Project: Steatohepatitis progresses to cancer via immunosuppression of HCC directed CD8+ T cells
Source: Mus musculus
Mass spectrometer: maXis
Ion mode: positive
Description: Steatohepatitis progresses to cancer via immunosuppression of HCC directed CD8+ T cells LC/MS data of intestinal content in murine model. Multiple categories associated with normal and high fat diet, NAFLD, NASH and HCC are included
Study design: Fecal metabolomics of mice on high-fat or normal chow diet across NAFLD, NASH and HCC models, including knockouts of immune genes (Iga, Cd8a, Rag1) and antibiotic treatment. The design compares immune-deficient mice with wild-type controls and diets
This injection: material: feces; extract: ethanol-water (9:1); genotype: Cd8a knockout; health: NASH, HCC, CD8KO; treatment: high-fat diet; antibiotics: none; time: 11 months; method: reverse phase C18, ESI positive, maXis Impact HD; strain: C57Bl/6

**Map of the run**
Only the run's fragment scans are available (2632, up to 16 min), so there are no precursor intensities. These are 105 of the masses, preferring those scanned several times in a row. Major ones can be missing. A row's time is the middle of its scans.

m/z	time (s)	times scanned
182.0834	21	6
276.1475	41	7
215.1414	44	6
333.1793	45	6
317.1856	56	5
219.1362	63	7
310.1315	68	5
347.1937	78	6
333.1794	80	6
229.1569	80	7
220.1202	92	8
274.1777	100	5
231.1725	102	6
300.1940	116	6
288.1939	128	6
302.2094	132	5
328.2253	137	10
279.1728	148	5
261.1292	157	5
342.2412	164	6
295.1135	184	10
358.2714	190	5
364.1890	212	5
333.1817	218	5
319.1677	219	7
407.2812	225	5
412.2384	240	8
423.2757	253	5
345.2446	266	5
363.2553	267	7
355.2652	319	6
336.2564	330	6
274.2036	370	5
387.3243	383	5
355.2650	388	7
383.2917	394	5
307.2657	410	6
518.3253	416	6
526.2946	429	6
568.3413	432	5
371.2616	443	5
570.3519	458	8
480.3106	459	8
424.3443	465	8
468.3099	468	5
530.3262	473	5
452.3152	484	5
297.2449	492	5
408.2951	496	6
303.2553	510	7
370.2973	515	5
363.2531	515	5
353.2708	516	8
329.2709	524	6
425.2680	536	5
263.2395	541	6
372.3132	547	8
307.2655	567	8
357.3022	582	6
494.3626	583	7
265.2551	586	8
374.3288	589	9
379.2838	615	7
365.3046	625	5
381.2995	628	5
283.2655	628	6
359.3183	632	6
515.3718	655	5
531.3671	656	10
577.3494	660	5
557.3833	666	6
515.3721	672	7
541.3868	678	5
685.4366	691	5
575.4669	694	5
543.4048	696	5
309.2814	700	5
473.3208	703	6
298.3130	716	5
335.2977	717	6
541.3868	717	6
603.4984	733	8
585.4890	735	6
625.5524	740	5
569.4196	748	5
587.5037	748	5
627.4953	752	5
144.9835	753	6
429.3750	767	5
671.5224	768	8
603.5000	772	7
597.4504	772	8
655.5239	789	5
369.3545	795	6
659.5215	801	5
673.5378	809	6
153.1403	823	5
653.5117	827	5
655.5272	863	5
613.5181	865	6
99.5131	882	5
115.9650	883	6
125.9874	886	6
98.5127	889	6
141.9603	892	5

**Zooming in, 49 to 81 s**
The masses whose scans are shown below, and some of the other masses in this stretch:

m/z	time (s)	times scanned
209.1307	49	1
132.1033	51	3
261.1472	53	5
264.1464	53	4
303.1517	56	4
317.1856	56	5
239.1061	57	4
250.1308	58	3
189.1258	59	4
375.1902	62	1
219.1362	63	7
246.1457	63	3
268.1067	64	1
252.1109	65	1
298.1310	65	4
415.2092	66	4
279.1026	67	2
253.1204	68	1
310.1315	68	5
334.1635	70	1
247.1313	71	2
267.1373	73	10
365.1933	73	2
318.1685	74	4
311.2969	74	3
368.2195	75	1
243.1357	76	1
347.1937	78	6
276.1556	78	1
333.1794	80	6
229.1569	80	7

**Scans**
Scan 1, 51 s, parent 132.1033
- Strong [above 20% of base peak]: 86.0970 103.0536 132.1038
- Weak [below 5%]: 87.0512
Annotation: [M+H]+ of C6H13NO2; a weak lead is Leucine, CC(C)CC(N)C(=O)O or something close to it. Class: Carboxylic acids and derivatives.
Possible structures for C6H13NO2 [M+H]+ (probability):
  Leucine, CC(C)CC(N)C(=O)O, p=0.30
  Isoleucine, CCC(C)C(N)C(=O)O, p=0.05
  none of these, p=0.65
Peak formulas, by exact mass:
  86.0970 C5H12N+ (CH2O2 lost)
  132.1038 C6H14NO2+ precursor

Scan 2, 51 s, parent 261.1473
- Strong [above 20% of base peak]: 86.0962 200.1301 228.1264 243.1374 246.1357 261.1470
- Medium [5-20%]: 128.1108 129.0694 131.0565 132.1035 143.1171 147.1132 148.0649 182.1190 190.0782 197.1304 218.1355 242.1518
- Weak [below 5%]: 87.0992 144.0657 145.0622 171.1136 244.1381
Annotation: Ion C11H21N2O5+, likely [M+H]+ of C11H20N2O5; structure open.

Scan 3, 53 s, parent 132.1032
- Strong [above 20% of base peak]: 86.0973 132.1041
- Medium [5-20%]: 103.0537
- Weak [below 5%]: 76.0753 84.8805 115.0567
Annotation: [M+H]+ of C6H13NO2; a weak lead is Leucine, CC(C)CC(N)C(=O)O or something close to it. Class: Carboxylic acids and derivatives.
Possible structures for C6H13NO2 [M+H]+ (probability):
  Leucine, CC(C)CC(N)C(=O)O, p=0.30
  Isoleucine, CCC(C)C(N)C(=O)O, p=0.05
  none of these, p=0.65
Peak formulas, by exact mass:
  76.0753 C3H10NO+ (C3H4O lost)
  86.0973 C5H12N+ (CH2O2 lost)
  132.1041 C6H14NO2+ precursor

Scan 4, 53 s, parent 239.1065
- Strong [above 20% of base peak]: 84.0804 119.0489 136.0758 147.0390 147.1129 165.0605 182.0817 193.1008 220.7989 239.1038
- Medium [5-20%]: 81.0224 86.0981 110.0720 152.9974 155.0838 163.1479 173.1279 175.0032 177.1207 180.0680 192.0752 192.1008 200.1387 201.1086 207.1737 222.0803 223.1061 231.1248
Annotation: Losses from the precursor: CH2O2 to 193.1008. Fragments with one fitting formula: 147.1129 C6H15N2O2+, 86.0981 C5H12N+, 84.0804 C5H10N+. Commonly read as 84.0804 (lysine or pipecolate immonium), though other structures fit.

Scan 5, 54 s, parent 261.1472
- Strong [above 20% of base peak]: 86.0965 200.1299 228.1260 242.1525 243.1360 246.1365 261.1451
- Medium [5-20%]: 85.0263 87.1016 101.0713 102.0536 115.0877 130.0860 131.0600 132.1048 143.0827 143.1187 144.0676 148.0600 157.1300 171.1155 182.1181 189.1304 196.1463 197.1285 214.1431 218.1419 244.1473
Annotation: Best ion formula, uncertain: C11H21N2O5+.
Peak formulas, by exact mass:
  86.0965 C5H12N+
  101.0713 C4H9N2O+
  115.0877 C5H11N2O+
  130.0860 C6H12NO2+
  131.0600 C8H7N2+
  143.0827 C6H11N2O2+
  143.1187 C7H15N2O+
  144.0676 C6H10NO3+
  148.0600 C5H10NO4+
  171.1155 C8H15N2O2+ (C3H6O3 lost)
  182.1181 C10H16NO2+ (CH5NO3 lost)
  197.1285 C10H17N2O2+ (CH2O2 + H2O lost)
  200.1299 C10H18NO3+ (CH3NO2 lost)
  218.1419 C10H20NO4+ (HNCO lost)
  243.1360 C11H19N2O4+ (H2O lost)
  261.1451 C11H21N2O5+ precursor

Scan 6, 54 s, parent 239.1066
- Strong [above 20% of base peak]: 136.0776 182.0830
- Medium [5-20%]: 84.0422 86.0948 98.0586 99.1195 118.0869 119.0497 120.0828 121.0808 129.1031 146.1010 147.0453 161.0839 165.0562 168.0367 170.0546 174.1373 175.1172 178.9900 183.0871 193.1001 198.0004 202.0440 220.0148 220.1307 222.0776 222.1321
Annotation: Tentative formulas, best first: C8H19N2O4S+ 0.32. Losses from the precursor: CH2O2 to 193.1001. Fragments with one fitting formula: 136.0776 C8H10NO+, 118.0869 C5H12NO2+. Commonly read as 136.0776 (tyrosine immonium), though other structures fit.

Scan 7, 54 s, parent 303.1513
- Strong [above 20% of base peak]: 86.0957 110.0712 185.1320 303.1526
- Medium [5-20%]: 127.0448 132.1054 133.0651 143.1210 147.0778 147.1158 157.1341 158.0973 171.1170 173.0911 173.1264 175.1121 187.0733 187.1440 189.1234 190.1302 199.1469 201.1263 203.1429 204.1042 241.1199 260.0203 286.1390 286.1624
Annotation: Fragments with one fitting formula: 158.0973 C11H12N+, 86.0957 C5H12N+. Commonly read as 86.0957 (leucine or isoleucine immonium), though other structures fit.

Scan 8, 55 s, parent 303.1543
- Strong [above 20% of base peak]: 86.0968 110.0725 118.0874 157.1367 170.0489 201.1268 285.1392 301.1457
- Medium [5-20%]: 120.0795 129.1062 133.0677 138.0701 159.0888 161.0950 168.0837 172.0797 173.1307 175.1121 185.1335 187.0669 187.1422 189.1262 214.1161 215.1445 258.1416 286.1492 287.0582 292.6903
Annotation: Fragments with one fitting formula: 118.0874 C5H12NO2+, 86.0968 C5H12N+. Commonly read as 86.0968 (leucine or isoleucine immonium), though other structures fit.

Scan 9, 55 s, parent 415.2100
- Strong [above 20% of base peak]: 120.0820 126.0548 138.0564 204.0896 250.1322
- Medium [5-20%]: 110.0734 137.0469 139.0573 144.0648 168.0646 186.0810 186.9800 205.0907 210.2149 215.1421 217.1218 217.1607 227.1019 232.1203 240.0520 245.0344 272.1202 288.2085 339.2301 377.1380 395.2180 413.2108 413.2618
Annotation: Tentative formulas, best first: C19H31N2O8+ 0.17. Fragments with one fitting formula: 120.0820 C8H10N+. Commonly read as 120.0820 (phenylalanine immonium), though other structures fit.

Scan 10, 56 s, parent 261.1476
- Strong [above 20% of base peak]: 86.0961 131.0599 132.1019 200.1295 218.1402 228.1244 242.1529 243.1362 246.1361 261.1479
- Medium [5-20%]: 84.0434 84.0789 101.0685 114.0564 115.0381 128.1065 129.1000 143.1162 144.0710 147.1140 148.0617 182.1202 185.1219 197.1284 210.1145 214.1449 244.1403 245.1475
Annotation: Best ion formula, uncertain: C11H21N2O5+.
Peak formulas, by exact mass:
  86.0961 C5H12N+
  114.0564 C5H8NO2+
  128.1065 C7H14NO+
  131.0599 C8H7N2+
  132.1019 C6H14NO2+
  147.1140 C6H15N2O2+
  148.0617 C5H10NO4+
  182.1202 C10H16NO2+ (CH5NO3 lost)
  197.1284 C10H17N2O2+ (CH2O2 + H2O lost)
  200.1295 C10H18NO3+ (CH3NO2 lost)
  218.1402 C10H20NO4+ (HNCO lost)
  243.1362 C11H19N2O4+ (H2O lost)
  261.1479 C11H21N2O5+ precursor

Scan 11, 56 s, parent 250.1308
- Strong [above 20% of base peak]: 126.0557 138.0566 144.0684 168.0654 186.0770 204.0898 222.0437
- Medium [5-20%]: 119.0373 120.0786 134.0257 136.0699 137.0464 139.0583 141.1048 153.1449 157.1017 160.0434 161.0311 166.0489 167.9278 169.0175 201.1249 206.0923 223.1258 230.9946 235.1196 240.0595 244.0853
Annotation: Ion C10H20NO6+, likely [M+H]+ of C10H19NO6; structure open. A better scan would help confirm this.
Possible structures for C10H19NO6 [M+H]+ (probability):
  CCOC1OC(CO)C(O)C(O)C1NC(C)=O, p=0.16
  COC1OC(CO)C(O)C(OC)C1NC(C)=O, p=0.13
  CCOC1C(O)C(CO)OC(O)C1NC(C)=O (in silico), p=0.05
  none of these, p=0.66
Peak formulas, by exact mass:
  126.0557 C6H8NO2+
  134.0257 C7H4NO2+
  137.0464 C4H9O5+
  138.0566 C7H8NO2+
  168.0654 C8H10NO3+
  186.0770 C8H12NO4+
  204.0898 C8H14NO5+ (C2H6O lost)

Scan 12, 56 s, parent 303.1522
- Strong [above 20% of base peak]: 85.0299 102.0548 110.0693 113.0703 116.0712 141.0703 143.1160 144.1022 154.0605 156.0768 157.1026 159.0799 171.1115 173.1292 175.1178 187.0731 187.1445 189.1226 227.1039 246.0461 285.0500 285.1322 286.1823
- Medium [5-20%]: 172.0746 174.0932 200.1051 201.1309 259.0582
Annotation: Fragments with one fitting formula: 157.1026 C12H13+, 116.0712 C5H10NO2+, 102.0548 C4H8NO2+, 85.0299 C4H5O2+.

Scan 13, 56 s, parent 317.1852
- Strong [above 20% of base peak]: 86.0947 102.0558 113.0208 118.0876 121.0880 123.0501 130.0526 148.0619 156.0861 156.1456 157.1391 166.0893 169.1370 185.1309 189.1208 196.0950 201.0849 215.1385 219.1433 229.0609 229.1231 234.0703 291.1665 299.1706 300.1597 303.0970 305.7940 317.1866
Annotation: Best ion formula, uncertain: C13H25N4O5+. The call may need more than this one scan.

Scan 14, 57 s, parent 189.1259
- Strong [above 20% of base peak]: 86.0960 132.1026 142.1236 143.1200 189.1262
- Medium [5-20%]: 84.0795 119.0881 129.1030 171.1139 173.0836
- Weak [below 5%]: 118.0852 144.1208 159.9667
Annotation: [M+H]+ of C8H16N2O3; probably Gly-Leu, CC(C)CC(NC(=O)CN)C(=O)O or a near isomer. Class: Carboxylic acids and derivatives.
Peak formulas, by exact mass:
  86.0960 C5H12N+
  129.1030 C6H13N2O+ (C2H4O2 lost)
  132.1026 C6H14NO2+ (C2H3NO lost)
  143.1200 C7H15N2O+ (CH2O2 lost)
  171.1139 C8H15N2O2+ (H2O lost)
  189.1262 C8H17N2O3+ precursor

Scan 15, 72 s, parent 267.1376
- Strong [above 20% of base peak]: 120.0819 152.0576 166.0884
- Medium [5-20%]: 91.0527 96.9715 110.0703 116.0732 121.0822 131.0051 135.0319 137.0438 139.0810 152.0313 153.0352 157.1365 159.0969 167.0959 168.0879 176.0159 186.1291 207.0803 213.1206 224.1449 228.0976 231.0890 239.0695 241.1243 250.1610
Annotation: Best ion formula, uncertain: C13H19N2O4+. A better scan would help confirm this.

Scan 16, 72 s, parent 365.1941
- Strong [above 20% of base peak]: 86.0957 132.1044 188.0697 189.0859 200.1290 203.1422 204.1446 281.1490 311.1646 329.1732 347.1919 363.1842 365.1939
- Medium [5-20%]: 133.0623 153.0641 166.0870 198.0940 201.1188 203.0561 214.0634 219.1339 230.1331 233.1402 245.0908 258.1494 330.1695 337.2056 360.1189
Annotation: Best ion formula, uncertain: C15H29N2O8+. The call may need more than this one scan.

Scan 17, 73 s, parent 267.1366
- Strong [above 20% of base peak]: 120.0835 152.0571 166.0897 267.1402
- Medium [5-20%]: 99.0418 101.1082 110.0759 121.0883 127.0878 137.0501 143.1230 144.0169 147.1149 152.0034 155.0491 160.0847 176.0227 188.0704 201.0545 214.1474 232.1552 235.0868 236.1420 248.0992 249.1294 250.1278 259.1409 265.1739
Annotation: Best ion formula, uncertain: C13H19N2O4+. A better scan would help confirm this.

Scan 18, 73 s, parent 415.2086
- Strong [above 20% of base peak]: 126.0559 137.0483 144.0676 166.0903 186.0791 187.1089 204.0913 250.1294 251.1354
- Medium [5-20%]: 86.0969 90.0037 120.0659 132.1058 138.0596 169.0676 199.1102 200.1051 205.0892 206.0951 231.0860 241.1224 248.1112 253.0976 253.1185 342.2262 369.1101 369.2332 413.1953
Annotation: Fragments with one fitting formula: 120.0659 C4H10NO3+, 86.0969 C5H12N+. Commonly read as 86.0969 (leucine or isoleucine immonium), though other structures fit.

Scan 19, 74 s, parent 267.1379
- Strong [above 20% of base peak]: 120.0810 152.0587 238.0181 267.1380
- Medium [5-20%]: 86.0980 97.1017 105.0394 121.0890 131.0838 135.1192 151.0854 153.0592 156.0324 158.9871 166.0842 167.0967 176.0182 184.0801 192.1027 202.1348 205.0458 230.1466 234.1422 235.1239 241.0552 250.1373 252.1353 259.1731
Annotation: Best ion formula, uncertain: C13H19N2O4+. A better scan would help confirm this.
Peak formulas, by exact mass:
  86.0980 C5H12N+
  97.1017 C7H13+
  120.0810 C8H10N+
  192.1027 C11H14NO2+ (C2H5NO2 lost)
  267.1380 C13H19N2O4+ precursor

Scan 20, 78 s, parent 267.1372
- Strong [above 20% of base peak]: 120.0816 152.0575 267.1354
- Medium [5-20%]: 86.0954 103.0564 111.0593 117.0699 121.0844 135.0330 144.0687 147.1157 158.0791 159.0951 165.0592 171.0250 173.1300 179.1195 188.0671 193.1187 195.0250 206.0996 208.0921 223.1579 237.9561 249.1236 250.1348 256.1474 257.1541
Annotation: Best ion formula, uncertain: C13H19N2O4+. A better scan would help confirm this.

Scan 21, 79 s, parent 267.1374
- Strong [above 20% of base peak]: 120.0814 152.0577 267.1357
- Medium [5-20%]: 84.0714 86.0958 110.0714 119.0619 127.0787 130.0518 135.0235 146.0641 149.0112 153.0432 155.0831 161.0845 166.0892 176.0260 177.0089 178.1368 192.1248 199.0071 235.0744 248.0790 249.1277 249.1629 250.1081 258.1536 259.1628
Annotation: Best ion formula, uncertain: C13H19N2O4+. A better scan would help confirm this.
Peak formulas, by exact mass:
  86.0958 C5H12N+
  119.0619 C7H7N2+
  120.0814 C8H10N+
  130.0518 C5H8NO3+
  155.0831 C7H11N2O2+
  250.1081 C13H16NO4+ (NH3 lost)
  267.1357 C13H19N2O4+ precursor

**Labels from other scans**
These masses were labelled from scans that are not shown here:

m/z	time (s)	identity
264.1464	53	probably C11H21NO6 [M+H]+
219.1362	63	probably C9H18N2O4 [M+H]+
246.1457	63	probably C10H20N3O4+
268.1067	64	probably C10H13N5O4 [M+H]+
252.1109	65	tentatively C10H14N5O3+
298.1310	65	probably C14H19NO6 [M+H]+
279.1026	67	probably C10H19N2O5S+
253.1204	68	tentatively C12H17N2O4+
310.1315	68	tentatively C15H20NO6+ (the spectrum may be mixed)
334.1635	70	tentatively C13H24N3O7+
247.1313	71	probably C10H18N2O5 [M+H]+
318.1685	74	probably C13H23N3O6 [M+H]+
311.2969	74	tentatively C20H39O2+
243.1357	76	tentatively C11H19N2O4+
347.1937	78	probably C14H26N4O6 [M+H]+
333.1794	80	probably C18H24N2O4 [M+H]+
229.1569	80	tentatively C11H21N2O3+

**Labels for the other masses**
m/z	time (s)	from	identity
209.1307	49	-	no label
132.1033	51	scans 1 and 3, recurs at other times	tentatively Leucine or an isomer, C6H13NO2 [M+H]+ (perhaps background, or a peak's tail)
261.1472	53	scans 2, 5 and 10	probably C11H20N2O5 [M+H]+
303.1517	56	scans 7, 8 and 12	no label
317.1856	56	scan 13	tentatively C13H25N4O5+
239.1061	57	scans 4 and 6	no label
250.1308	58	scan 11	probably C10H19NO6 [M+H]+
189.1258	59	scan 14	likely Gly-Leu or an isomer, C8H16N2O3 [M+H]+
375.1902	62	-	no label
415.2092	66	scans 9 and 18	no label
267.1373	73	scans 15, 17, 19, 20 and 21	tentatively C13H19N2O4+
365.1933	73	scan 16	tentatively C15H29N2O8+
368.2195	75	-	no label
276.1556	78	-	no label